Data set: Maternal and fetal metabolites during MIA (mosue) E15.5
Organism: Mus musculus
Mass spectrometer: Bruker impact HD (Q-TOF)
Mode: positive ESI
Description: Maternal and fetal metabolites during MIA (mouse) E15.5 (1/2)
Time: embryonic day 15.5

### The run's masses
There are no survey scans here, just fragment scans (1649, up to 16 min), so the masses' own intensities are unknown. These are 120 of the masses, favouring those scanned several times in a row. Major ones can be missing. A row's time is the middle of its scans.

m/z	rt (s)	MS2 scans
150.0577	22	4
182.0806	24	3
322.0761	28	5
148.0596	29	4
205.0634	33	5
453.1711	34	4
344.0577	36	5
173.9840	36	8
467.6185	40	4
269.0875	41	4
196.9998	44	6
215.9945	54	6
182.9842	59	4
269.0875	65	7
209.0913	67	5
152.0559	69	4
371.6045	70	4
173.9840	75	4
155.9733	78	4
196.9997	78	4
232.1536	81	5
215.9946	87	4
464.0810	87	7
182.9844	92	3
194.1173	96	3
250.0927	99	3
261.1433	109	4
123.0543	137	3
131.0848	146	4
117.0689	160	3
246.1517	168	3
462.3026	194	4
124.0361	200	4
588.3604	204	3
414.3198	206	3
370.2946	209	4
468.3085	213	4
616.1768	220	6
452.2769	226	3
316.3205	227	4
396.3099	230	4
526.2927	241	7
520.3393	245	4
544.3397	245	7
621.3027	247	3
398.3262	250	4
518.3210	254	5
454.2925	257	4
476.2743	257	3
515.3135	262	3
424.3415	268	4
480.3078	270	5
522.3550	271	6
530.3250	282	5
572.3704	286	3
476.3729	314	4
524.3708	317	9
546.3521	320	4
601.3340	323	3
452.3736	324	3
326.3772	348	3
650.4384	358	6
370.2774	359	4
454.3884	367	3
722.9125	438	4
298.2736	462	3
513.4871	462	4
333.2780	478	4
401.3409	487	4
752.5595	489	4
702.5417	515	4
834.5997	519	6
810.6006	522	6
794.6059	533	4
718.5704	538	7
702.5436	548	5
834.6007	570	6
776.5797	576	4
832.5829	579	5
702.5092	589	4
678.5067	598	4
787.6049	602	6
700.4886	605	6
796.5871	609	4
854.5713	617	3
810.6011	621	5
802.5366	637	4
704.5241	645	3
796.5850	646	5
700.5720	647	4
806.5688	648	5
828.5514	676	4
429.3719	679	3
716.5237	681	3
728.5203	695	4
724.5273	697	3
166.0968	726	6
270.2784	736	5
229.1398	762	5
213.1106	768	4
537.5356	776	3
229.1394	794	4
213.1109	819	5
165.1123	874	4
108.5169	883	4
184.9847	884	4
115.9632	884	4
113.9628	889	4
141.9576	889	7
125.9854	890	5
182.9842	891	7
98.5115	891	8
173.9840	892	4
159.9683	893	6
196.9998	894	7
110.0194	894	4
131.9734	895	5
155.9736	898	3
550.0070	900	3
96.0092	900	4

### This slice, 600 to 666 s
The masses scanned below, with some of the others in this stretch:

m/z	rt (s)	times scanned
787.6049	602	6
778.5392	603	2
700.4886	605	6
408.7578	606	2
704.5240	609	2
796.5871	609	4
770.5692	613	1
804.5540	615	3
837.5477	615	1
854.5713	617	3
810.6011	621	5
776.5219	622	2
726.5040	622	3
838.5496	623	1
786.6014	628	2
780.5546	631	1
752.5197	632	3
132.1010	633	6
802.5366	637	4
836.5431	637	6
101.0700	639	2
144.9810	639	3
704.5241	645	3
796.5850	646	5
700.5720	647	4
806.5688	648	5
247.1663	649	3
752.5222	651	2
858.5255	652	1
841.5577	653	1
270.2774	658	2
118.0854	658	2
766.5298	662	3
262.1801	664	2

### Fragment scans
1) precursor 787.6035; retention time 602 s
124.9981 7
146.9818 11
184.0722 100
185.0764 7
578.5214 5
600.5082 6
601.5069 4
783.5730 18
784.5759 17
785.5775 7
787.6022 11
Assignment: Ion formula C44H85NO8P+; adduct and structure open. What was isolated is the M+1 isotope of that ion. (p = 0.97)

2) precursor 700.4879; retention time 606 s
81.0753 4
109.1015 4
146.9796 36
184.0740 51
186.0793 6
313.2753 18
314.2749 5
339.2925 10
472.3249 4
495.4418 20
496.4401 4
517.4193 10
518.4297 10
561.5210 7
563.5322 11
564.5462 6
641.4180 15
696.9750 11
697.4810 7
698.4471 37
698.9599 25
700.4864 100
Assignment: Tentatively the lipid PC 30:3 (C38H71NO8P, [M]+). (p = 0.64).
Peak assignments:
109.1015 = C8H13+
313.2753 = C22H35N+•
339.2925 = C24H37N+•
495.4418 = C34H57NO+•
517.4193 = C33H57O4+
561.5210 = C37H69O3+
641.4180 = C35H62O8P+
700.4864 = C38H71NO8P+ precursor

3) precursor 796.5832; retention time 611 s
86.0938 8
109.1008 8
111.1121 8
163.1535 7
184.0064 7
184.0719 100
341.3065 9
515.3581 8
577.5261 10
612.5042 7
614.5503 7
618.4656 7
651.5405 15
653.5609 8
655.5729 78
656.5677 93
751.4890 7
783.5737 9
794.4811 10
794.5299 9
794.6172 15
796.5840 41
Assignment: Ion formula probably C45H83NO8P+. (p = 0.89).
Peak assignments:
109.1008 = C8H13+
184.0719 = C5H15NO4P+
577.5261 = C34H74O4P+
614.5503 = C40H72NO3+
653.5609 = C40H78O4P+
655.5729 = C40H80O4P+
656.5677 = C39H79NO4P+
796.5840 = C45H83NO8P+ precursor

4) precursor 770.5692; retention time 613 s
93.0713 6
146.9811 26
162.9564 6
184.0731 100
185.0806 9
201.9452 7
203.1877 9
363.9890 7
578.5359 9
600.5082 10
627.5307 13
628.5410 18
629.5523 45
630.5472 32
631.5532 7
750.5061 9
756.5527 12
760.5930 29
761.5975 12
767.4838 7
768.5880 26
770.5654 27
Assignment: Ion formula probably C43H81NO8P+. (p = 0.82). Likely class: Glycerophospholipids.
Peak assignments:
184.0731 = C5H15NO4P+
185.0806 = C9H13O4+
627.5307 = C41H71O4+
628.5410 = C37H75NO4P+
756.5527 = C42H79NO8P+
770.5654 = C43H81NO8P+ precursor

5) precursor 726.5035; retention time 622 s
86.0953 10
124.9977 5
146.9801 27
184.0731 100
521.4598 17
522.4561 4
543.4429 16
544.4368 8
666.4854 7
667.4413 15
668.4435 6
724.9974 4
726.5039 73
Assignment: Tentatively the lipid PC 32:4 (C40H72NO8P, [M+H]+). A better scan would help confirm this. (p = 0.69).
Peak assignments:
86.0953 = C5H12N+
184.0731 = C5H15NO4P+
521.4598 = C36H59NO+•
543.4429 = C38H57NO+•
666.4854 = C38H69NO6P+
726.5039 = C40H73NO8P+ precursor

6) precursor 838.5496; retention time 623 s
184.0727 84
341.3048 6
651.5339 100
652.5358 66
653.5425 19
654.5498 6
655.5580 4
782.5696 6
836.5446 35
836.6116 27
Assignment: Tentatively the lipid PS 40:6 (C46H78NO10P, [M+H]+). What was isolated is the M+2 isotope of that ion. (p = 0.62)

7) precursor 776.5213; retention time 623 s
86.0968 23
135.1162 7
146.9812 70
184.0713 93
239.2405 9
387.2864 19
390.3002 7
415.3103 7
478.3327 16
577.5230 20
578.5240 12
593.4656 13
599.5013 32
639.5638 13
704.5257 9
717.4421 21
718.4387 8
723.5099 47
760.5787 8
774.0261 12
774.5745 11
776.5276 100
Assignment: Fragments with one fitting formula: 135.1162 C10H15+, 86.0968 C5H12N+.

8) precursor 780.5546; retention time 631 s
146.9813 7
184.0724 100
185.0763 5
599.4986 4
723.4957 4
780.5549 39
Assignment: Ion C44H79NO8P+, likely [M+H]+ of C44H78NO8P; structure open. (p = 0.97). Likely class: Glycerophospholipids.
Peak assignments:
184.0724 = C5H15NO4P+
599.4986 = C39H67O4+
780.5549 = C44H79NO8P+ precursor

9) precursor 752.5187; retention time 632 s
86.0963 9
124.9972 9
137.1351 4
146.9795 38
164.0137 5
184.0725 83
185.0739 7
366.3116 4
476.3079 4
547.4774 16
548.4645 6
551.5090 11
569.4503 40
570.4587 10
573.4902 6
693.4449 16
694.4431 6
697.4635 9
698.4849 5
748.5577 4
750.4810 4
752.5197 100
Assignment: Ion formula probably C42H75NO8P+. (p = 0.50).
Peak assignments:
86.0963 = C5H12N+
184.0725 = C5H15NO4P+
548.4645 = C34H62NO4+
570.4587 = C33H65NO4P+
693.4449 = C39H66O8P+
694.4431 = C38H65NO8P+
697.4635 = C38H68NO8P+•
698.4849 = C42H69NO5P+
752.5197 = C42H75NO8P+ precursor

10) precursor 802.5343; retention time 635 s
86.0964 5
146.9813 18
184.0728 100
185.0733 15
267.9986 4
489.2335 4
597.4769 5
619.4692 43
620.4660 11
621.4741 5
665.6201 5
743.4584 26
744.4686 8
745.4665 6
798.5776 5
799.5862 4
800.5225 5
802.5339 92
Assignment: Ion formula C44H78NNaO8P+; adduct and structure open. (p = 0.94).
Peak assignments:
86.0964 = C5H12N+
146.9813 = C2H5NaO4P+
489.2335 = C25H39NaO6P+
743.4584 = C41H69NaO8P+
802.5339 = C44H78NNaO8P+ precursor

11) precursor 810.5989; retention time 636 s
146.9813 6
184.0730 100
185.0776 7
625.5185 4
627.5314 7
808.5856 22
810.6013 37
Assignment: Ion C46H85NO8P+, likely [M+H]+ of C46H84NO8P; structure open. (p = 0.94).
Peak assignments:
184.0730 = C5H15NO4P+
627.5314 = C41H71O4+
810.6013 = C46H85NO8P+ precursor

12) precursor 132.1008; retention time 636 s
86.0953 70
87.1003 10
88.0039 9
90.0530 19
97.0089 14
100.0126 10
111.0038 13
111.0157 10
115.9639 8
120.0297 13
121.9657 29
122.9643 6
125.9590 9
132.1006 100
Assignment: Ion C6H14NO2+, likely [M+H]+ of C6H13NO2; structure open.

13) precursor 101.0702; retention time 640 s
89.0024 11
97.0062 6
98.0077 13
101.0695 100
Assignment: Ion formula probably C4H9N2O+. A better scan would help confirm this.

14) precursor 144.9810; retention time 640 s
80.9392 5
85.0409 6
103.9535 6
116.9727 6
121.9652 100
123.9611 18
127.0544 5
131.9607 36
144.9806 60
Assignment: Reads as inorganic or metal-containing ion. (p = 0.80)

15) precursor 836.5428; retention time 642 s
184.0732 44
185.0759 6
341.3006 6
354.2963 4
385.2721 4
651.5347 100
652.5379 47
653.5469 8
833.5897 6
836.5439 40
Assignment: Ion formula C46H79NO10P+; adduct and structure open.

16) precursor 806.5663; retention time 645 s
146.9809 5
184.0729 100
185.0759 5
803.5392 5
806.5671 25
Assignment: Ion C46H81NO8P+, likely [M+H]+ of C46H80NO8P; structure open. (p = 0.90). Likely class: Glycerophospholipids.
Peak assignments:
184.0729 = C5H15NO4P+
806.5671 = C46H81NO8P+ precursor

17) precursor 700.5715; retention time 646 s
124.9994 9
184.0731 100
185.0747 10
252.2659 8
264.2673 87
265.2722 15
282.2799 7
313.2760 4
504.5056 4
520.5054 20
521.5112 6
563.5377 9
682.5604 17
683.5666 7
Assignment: HexCer 18:1;O2/16:0, C40H77NO8, [M+H]+; hexosylceramide by its class-specific fragments.
Peak assignments:
252.2659 = C17H34N+
264.2673 = C18H34N+
520.5054 = C34H66NO2+
563.5377 = C37H71O3+
682.5604 = C40H76NO7+

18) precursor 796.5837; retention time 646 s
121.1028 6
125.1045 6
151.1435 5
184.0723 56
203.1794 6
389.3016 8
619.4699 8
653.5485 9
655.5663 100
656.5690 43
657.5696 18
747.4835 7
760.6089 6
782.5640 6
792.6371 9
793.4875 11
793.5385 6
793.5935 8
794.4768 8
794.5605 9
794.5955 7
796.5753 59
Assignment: Ion formula C45H83NO8P+; adduct and structure open. (p = 0.98).
Peak assignments:
184.0723 = C5H15NO4P+
203.1794 = C15H23+
389.3016 = C25H41O3+
655.5663 = C43H75O4+
782.5640 = C44H81NO8P+
796.5753 = C45H83NO8P+ precursor

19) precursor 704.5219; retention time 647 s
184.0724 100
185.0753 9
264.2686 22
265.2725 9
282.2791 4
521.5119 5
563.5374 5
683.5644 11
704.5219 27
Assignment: phosphatidylcholine; PC 30:1; C38H74NO8P; [M+H]+.
Peak assignments:
184.0724 = C5H15NO4P+
264.2686 = C18H34N+
282.2791 = C18H36NO+
563.5374 = C37H71O3+
704.5219 = C38H75NO8P+ precursor

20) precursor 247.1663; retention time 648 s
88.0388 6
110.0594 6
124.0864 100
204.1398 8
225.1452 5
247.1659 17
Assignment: Ion formula C12H19N6+; adduct and structure open. A better scan would help confirm this. (p = 0.93).
Peak assignments:
124.0864 = C6H10N3+
247.1659 = C12H19N6+ precursor

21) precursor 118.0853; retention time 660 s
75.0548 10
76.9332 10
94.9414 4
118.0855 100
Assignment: Ion formula probably C5H12NO2+.

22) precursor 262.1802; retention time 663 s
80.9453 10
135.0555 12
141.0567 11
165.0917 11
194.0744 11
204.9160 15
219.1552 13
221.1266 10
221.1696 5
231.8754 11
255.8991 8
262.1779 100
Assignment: Ion C16H24NO2+, likely [M+H]+ of C16H23NO2; structure open.

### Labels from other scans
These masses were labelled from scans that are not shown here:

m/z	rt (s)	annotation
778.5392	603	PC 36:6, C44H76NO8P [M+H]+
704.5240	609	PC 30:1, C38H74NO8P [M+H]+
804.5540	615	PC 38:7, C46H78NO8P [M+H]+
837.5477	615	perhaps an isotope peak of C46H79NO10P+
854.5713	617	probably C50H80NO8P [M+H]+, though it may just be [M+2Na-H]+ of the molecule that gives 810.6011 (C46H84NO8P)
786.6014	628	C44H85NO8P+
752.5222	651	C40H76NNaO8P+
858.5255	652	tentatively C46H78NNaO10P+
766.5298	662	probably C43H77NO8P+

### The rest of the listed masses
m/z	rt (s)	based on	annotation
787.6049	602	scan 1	perhaps an isotope peak of C44H85NO8P+
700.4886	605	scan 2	tentatively PC 30:3, C38H71NO8P [M]+
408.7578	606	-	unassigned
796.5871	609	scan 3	tentatively C45H83NO8P+
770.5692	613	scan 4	tentatively C43H81NO8P+
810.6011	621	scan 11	probably C46H84NO8P [M+H]+
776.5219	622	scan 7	unassigned
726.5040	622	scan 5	tentatively PC 32:4, C40H72NO8P [M+H]+
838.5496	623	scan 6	perhaps an isotope peak of C46H79NO10P+
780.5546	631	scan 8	probably C44H78NO8P [M+H]+
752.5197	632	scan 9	tentatively C42H75NO8P+
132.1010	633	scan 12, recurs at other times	probably C6H13NO2 [M+H]+ (perhaps background, or a peak's tail)
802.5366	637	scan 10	C44H78NNaO8P+
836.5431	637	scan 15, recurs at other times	probably C46H79NO10P+ (perhaps background, or a peak's tail)
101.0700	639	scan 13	tentatively C4H9N2O+
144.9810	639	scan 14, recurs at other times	probably an inorganic or metal-containing ion (perhaps background, or a peak's tail)
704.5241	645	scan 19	PC 30:1, C38H74NO8P [M+H]+
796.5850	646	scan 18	C45H83NO8P+
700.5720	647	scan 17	HexCer 18:1;O2/16:0, C40H77NO8 [M+H]+
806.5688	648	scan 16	probably C46H80NO8P [M+H]+
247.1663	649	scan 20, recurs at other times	probably C12H19N6+ (perhaps background, or a peak's tail)
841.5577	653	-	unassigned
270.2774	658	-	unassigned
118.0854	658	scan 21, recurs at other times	tentatively C5H12NO2+ (perhaps background, or a peak's tail)
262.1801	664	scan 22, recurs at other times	probably C16H23NO2 [M+H]+ (perhaps background, or a peak's tail)